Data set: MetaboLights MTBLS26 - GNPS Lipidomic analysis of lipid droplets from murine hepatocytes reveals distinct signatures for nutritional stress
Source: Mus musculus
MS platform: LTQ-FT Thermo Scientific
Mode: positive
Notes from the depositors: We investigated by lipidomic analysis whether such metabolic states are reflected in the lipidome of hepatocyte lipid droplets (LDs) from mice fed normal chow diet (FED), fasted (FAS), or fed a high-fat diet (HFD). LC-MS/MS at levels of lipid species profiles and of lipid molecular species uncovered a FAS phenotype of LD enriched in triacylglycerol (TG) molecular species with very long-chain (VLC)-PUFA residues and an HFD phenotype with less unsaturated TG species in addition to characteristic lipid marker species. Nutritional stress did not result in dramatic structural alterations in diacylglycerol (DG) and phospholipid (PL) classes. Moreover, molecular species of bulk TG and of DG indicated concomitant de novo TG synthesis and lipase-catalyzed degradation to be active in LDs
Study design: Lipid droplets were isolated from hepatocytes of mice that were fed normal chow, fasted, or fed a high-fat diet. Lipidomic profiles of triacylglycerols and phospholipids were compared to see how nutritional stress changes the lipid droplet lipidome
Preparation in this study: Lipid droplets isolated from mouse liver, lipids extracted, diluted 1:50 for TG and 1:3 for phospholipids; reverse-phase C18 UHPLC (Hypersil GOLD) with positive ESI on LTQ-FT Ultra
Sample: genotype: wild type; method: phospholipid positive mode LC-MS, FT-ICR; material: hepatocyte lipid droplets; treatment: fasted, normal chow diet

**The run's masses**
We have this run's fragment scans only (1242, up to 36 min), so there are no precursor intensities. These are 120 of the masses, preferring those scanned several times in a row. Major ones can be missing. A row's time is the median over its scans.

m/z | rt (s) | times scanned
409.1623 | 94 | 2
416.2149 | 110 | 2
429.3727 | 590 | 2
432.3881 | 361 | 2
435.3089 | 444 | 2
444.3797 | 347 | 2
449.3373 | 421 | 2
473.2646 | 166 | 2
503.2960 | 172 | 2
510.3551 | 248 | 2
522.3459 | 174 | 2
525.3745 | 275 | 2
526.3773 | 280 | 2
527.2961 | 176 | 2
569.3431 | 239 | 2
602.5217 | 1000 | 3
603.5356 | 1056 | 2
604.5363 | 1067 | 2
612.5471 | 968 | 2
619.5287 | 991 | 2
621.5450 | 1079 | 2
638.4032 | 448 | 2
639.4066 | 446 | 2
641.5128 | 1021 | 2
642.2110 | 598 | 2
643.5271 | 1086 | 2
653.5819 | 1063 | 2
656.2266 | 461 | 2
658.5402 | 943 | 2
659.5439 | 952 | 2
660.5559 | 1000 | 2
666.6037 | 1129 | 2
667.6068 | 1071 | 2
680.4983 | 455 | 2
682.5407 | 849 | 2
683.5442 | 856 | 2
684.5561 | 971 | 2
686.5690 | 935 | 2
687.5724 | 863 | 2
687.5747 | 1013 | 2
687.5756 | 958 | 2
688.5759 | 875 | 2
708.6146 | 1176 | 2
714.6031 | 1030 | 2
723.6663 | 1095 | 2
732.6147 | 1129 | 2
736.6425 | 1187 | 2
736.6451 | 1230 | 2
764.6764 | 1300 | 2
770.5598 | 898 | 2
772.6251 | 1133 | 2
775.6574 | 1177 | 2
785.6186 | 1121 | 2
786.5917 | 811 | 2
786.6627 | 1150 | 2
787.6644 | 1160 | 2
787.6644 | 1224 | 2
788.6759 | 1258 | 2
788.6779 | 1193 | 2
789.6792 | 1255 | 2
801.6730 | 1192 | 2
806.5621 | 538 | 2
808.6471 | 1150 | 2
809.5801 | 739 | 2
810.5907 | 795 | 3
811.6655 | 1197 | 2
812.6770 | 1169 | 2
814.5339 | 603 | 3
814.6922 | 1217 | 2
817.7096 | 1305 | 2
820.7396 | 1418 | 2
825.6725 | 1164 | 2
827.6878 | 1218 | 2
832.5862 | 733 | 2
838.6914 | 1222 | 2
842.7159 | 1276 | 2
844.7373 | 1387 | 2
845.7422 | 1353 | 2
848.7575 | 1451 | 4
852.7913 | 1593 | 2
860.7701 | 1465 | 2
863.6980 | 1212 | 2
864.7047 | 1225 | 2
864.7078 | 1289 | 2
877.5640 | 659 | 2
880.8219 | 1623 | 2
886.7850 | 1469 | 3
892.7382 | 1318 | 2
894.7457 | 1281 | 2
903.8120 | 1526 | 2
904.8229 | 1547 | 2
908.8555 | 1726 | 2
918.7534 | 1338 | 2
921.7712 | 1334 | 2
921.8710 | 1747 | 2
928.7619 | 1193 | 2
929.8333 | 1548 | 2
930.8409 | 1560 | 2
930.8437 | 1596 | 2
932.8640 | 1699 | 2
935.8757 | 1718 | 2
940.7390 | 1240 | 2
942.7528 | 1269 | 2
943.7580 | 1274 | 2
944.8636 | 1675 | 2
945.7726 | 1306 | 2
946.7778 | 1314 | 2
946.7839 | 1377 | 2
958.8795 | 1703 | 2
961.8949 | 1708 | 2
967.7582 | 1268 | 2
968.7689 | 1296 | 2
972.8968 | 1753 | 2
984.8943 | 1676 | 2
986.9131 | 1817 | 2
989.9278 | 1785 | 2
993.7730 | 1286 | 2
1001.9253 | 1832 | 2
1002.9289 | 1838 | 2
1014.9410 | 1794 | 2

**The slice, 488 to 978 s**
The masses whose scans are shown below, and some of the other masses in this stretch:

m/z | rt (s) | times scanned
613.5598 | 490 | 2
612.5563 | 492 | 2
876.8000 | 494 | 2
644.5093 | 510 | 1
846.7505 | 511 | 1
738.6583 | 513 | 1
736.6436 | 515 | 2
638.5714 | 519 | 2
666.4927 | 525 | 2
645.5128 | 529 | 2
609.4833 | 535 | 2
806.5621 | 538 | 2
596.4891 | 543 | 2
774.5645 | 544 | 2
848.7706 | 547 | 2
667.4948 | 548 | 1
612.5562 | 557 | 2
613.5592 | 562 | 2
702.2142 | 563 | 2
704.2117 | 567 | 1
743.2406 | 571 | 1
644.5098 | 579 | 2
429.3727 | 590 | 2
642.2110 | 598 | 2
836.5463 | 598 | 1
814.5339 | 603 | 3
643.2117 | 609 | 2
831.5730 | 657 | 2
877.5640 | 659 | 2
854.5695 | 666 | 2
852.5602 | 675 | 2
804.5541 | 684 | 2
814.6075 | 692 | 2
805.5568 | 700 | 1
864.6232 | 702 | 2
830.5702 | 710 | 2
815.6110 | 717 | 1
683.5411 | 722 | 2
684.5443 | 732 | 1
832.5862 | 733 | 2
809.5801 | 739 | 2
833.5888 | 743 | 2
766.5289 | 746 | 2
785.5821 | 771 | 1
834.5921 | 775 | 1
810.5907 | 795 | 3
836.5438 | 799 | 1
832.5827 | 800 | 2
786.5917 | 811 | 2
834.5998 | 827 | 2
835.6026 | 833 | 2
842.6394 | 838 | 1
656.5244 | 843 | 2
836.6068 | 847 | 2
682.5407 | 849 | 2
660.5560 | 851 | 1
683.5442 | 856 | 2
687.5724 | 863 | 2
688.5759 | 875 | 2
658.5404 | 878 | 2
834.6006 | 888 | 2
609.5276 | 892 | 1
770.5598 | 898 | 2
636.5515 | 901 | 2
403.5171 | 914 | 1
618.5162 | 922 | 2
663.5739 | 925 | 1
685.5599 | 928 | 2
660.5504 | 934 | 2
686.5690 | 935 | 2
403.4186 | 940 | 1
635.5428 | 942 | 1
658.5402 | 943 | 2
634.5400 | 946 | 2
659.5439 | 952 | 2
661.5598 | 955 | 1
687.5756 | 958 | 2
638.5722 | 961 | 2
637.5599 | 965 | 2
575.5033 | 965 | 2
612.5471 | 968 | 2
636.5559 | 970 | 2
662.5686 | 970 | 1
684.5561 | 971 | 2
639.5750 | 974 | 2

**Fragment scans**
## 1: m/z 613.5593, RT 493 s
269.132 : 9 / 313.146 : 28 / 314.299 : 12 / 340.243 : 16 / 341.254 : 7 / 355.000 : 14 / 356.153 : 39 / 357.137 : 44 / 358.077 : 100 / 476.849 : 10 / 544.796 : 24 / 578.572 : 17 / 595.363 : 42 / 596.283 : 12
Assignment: Tentative composition C37H74NO5+. What was isolated is the M+1 isotope of that ion.

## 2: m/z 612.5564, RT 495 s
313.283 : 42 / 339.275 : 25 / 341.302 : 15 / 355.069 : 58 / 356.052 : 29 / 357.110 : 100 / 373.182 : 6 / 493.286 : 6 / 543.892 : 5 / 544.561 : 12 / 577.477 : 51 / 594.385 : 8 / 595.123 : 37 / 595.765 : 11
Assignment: Tentative composition C37H74NO5+. Much of the strong signal is not assigned to this ion.

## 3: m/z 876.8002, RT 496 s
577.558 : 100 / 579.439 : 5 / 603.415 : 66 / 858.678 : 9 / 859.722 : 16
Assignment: Tentative composition C55H106NO6+.
Peak assignments: 577.558 = C38H73O3+

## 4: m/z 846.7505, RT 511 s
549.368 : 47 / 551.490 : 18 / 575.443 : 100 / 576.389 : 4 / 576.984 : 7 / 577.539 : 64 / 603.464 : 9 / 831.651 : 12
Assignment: Tentative composition C53H100NO6+. A better scan would help confirm this. Much of the strong signal is not assigned to this ion.

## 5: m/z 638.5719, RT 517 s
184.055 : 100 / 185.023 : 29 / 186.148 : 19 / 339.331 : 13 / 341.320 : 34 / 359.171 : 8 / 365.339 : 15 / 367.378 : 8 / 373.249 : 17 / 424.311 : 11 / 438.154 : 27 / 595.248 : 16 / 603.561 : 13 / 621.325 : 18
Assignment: Tentative composition C39H76NO5+. Much of the strong signal is not assigned to this ion.

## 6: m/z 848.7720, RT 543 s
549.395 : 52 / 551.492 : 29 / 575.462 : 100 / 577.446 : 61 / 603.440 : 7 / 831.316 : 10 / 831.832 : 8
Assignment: Tentative composition C53H102NO6+. A better scan would help confirm this. Much of the strong signal is not assigned to this ion.

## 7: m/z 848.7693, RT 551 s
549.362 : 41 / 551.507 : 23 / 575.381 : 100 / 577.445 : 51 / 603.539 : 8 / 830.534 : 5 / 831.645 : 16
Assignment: Tentative composition C53H102NO6+. Much of the strong signal is not assigned to this ion.

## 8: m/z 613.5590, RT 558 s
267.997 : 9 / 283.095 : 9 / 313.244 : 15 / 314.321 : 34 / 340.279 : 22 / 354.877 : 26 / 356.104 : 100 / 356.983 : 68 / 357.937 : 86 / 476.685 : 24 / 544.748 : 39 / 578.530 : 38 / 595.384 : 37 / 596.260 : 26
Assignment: Tentative composition C37H74NO5+. What was isolated is the M+1 isotope of that ion.

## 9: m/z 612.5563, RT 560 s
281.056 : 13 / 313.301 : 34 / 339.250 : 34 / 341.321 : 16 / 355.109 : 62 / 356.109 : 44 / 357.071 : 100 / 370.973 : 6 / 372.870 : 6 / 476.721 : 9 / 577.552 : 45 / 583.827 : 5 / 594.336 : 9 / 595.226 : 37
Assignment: Tentative composition C37H74NO5+. A better scan would help confirm this. Much of the strong signal is not assigned to this ion.

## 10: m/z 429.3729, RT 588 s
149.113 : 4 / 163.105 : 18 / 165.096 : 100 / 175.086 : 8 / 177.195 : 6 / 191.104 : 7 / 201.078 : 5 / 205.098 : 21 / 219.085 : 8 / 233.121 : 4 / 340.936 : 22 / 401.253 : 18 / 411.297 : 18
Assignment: Tentative composition C29H49O2+. A better scan would help confirm this. Much of the strong signal is not assigned to this ion.

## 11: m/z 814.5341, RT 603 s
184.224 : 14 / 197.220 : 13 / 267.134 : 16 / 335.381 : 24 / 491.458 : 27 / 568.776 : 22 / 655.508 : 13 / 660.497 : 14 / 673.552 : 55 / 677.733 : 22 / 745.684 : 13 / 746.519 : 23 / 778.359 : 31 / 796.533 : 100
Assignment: Tentative composition C45H78NNaO8P+. This ion alone may not settle the call.

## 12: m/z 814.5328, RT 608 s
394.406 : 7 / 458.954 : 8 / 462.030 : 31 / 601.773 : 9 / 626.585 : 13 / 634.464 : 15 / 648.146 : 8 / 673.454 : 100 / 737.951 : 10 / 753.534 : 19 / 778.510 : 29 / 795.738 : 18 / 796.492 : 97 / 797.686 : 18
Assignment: Tentative composition C45H78NNaO8P+. This ion alone may not settle the call.

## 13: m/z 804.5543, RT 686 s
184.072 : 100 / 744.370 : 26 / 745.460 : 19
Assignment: Ion C46H79NO8P+, likely [M+H]+ of C46H78NO8P; structure open.
Peak assignments: 184.072 = C5H15NO4P+

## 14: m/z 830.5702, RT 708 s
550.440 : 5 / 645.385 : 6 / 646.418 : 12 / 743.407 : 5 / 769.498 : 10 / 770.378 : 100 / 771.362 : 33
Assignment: Tentative composition C48H81NO8P+. A better scan would help confirm this. Much of the strong signal is not assigned to this ion.

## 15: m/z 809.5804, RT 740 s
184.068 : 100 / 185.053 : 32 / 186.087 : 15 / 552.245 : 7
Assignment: Tentative composition C45H82N2O8P+.

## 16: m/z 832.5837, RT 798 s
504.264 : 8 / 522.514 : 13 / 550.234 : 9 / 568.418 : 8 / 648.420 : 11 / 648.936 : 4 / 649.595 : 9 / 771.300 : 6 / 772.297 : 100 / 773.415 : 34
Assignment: Tentative composition C46H84NNaO8P+. This ion alone may not settle the call. Much of the strong signal is not assigned to this ion.

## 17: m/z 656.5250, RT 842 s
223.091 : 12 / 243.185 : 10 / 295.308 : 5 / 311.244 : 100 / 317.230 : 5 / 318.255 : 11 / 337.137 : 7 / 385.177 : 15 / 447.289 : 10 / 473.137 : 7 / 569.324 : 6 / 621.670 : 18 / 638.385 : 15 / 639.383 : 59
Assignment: Tentative composition C41H70NO5+. Much of the strong signal is not assigned to this ion.

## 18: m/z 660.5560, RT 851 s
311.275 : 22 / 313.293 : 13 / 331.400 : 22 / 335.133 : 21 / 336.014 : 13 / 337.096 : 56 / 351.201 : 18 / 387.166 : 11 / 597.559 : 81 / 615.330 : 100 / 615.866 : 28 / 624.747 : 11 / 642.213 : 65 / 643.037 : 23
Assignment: Tentative composition C41H74NO5+. Much of the strong signal is not assigned to this ion.

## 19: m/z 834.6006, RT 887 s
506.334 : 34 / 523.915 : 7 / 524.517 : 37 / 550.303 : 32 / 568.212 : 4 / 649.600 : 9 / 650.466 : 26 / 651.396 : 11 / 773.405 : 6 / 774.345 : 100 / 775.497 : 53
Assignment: Tentative composition C46H86NNaO8P+. This ion alone may not settle the call. Much of the strong signal is not assigned to this ion.

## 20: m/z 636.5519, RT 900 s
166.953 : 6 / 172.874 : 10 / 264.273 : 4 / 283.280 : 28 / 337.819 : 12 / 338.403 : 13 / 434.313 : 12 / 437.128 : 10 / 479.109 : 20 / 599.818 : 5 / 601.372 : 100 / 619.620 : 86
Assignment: Tentative composition C39H74NO5+. A better scan would help confirm this. Much of the strong signal is not assigned to this ion.

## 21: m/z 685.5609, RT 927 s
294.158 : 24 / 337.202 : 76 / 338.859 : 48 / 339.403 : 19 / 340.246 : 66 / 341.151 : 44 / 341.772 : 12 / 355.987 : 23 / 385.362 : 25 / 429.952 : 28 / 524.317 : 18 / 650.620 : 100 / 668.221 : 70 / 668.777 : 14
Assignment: Tentative composition C43H74NO5+. What was isolated is the M+1 isotope of that ion.

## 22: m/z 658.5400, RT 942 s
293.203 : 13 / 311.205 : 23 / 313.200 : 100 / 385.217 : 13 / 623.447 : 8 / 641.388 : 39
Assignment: Tentative composition C41H72NO5+.
Peak assignments: 313.200 = C17H29O5+

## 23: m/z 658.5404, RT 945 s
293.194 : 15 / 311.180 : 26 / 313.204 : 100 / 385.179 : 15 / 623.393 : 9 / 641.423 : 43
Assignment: Tentative composition C41H72NO5+. A better scan would help confirm this.
Peak assignments: 311.180 = C24H23+

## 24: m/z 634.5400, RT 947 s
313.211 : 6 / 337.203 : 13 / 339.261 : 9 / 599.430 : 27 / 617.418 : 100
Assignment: Tentative composition C37H73NNaO5+. This ion alone may not settle the call. Much of the strong signal is not assigned to this ion.

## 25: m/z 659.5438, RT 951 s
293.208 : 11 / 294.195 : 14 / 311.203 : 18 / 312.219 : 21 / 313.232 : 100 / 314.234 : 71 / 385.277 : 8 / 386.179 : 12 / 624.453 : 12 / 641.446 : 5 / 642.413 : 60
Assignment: Tentative composition C41H72NO5+. What was isolated is the M+1 isotope of that ion.

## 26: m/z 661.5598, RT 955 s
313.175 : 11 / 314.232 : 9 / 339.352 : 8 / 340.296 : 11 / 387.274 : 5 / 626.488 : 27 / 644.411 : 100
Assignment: Tentative composition C41H74NO5+. What was isolated is the M+1 isotope of that ion.

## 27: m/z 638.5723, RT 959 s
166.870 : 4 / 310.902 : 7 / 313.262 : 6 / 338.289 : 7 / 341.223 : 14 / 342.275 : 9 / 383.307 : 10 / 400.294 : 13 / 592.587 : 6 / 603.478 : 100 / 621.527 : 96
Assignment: Tentative composition C39H76NO5+. A better scan would help confirm this. Much of the strong signal is not assigned to this ion.

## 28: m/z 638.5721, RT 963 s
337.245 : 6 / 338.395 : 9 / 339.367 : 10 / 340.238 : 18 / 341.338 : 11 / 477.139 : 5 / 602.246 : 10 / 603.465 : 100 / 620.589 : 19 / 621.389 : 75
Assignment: Tentative composition C39H76NO5+. A better scan would help confirm this. Much of the strong signal is not assigned to this ion.

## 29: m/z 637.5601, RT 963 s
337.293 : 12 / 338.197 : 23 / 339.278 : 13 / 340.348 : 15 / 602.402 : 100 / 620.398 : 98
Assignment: Tentative composition C39H74NO5+. What was isolated is the M+1 isotope of that ion.

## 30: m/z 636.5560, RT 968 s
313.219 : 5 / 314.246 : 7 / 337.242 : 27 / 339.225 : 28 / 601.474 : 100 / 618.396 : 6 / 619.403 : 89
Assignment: Tentative composition C39H74NO5+. A better scan would help confirm this. Much of the strong signal is not assigned to this ion.

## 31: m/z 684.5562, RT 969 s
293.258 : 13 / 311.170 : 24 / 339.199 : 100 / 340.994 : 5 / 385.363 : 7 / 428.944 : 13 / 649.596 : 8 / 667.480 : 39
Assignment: Tentative composition C43H74NO5+. A better scan would help confirm this.

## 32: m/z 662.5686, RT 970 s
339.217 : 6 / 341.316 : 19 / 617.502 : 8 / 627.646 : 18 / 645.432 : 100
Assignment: Tentative composition C41H76NO5+. A better scan would help confirm this. Much of the strong signal is not assigned to this ion.

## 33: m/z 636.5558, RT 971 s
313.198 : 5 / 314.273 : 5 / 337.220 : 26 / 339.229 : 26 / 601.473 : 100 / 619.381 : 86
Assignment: Tentative composition C39H74NO5+. A better scan would help confirm this. Much of the strong signal is not assigned to this ion.

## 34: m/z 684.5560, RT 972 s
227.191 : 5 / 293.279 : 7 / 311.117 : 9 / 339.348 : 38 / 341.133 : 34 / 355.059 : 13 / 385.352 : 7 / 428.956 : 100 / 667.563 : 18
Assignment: Tentative composition C41H75NNaO5+. This ion alone may not settle the call. Much of the strong signal is not assigned to this ion.

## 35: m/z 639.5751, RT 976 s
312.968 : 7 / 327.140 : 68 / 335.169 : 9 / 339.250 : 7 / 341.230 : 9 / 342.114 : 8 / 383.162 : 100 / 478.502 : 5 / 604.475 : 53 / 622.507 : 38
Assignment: Tentative composition C39H76NO5+. What was isolated is the M+1 isotope of that ion.

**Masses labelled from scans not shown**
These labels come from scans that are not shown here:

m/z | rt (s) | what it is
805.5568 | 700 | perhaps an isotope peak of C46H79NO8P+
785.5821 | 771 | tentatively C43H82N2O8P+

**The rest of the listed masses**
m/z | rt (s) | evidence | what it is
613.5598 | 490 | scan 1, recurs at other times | perhaps an isotope peak of C37H74NO5+ (perhaps background, or a peak's tail)
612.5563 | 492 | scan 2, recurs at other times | tentatively C37H74NO5+ (the spectrum may be mixed) (perhaps background, or a peak's tail)
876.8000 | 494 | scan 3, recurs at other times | tentatively C55H106NO6+ (perhaps background, or a peak's tail)
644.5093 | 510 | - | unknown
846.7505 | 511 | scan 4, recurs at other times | tentatively C53H100NO6+ (the spectrum may be mixed) (perhaps background, or a peak's tail)
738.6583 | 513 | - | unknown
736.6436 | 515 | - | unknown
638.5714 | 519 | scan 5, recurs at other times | tentatively C39H76NO5+ (the spectrum may be mixed) (perhaps background, or a peak's tail)
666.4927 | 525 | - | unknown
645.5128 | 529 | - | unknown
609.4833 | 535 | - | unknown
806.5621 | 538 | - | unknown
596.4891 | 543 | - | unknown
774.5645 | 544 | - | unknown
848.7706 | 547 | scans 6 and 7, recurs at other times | tentatively C53H102NO6+ (the spectrum may be mixed) (perhaps background, or a peak's tail)
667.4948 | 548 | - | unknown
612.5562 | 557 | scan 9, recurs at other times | tentatively C37H74NO5+ (the spectrum may be mixed) (perhaps background, or a peak's tail)
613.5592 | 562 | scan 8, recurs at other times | perhaps an isotope peak of C37H74NO5+ (perhaps background, or a peak's tail)
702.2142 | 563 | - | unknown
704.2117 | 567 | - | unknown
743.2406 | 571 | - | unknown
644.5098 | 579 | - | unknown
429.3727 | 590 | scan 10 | tentatively C29H49O2+ (the spectrum may be mixed)
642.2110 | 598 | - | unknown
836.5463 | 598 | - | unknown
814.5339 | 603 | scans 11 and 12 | tentatively C45H78NNaO8P+
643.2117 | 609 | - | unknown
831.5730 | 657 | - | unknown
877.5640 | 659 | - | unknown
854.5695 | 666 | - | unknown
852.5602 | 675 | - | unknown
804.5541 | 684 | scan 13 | probably C46H78NO8P [M+H]+
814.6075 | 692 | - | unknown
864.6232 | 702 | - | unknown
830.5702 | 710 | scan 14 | tentatively C48H81NO8P+ (the spectrum may be mixed)
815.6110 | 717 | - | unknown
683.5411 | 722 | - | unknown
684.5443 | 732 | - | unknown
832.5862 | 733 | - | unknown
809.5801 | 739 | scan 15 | tentatively C45H82N2O8P+
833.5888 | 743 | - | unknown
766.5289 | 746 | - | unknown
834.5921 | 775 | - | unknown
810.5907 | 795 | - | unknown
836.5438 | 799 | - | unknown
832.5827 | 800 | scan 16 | tentatively C46H84NNaO8P+ (the spectrum may be mixed)
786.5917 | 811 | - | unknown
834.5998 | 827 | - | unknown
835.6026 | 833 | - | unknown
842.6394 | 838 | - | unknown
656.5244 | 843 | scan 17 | tentatively C41H70NO5+ (the spectrum may be mixed)
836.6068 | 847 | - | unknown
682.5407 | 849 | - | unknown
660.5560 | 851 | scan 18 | tentatively C41H74NO5+ (the spectrum may be mixed)
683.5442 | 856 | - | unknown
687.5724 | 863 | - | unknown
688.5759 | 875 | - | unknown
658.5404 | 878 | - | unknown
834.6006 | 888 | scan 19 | tentatively C46H86NNaO8P+ (the spectrum may be mixed)
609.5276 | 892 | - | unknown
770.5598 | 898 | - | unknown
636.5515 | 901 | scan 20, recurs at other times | tentatively C39H74NO5+ (the spectrum may be mixed) (perhaps background, or a peak's tail)
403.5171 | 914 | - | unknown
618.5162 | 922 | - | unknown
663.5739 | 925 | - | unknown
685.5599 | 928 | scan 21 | perhaps an isotope peak of C43H74NO5+
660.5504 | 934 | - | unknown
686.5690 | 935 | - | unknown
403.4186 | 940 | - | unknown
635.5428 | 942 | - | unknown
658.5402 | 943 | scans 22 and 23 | tentatively C41H72NO5+
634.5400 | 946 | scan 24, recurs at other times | tentatively C37H73NNaO5+ (the spectrum may be mixed) (perhaps background, or a peak's tail)
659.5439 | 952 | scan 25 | perhaps an isotope peak of C41H72NO5+
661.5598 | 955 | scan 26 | perhaps an isotope peak of C41H74NO5+
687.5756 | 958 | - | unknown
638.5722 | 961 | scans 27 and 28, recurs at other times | tentatively C39H76NO5+ (the spectrum may be mixed) (perhaps background, or a peak's tail)
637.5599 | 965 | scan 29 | perhaps an isotope peak of C39H74NO5+
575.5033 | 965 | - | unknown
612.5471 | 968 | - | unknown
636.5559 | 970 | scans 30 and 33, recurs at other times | tentatively C39H74NO5+ (the spectrum may be mixed) (perhaps background, or a peak's tail)
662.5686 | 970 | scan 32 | tentatively C41H76NO5+ (the spectrum may be mixed)
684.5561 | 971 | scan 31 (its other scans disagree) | tentatively C43H74NO5+
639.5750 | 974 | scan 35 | perhaps an isotope peak of C39H76NO5+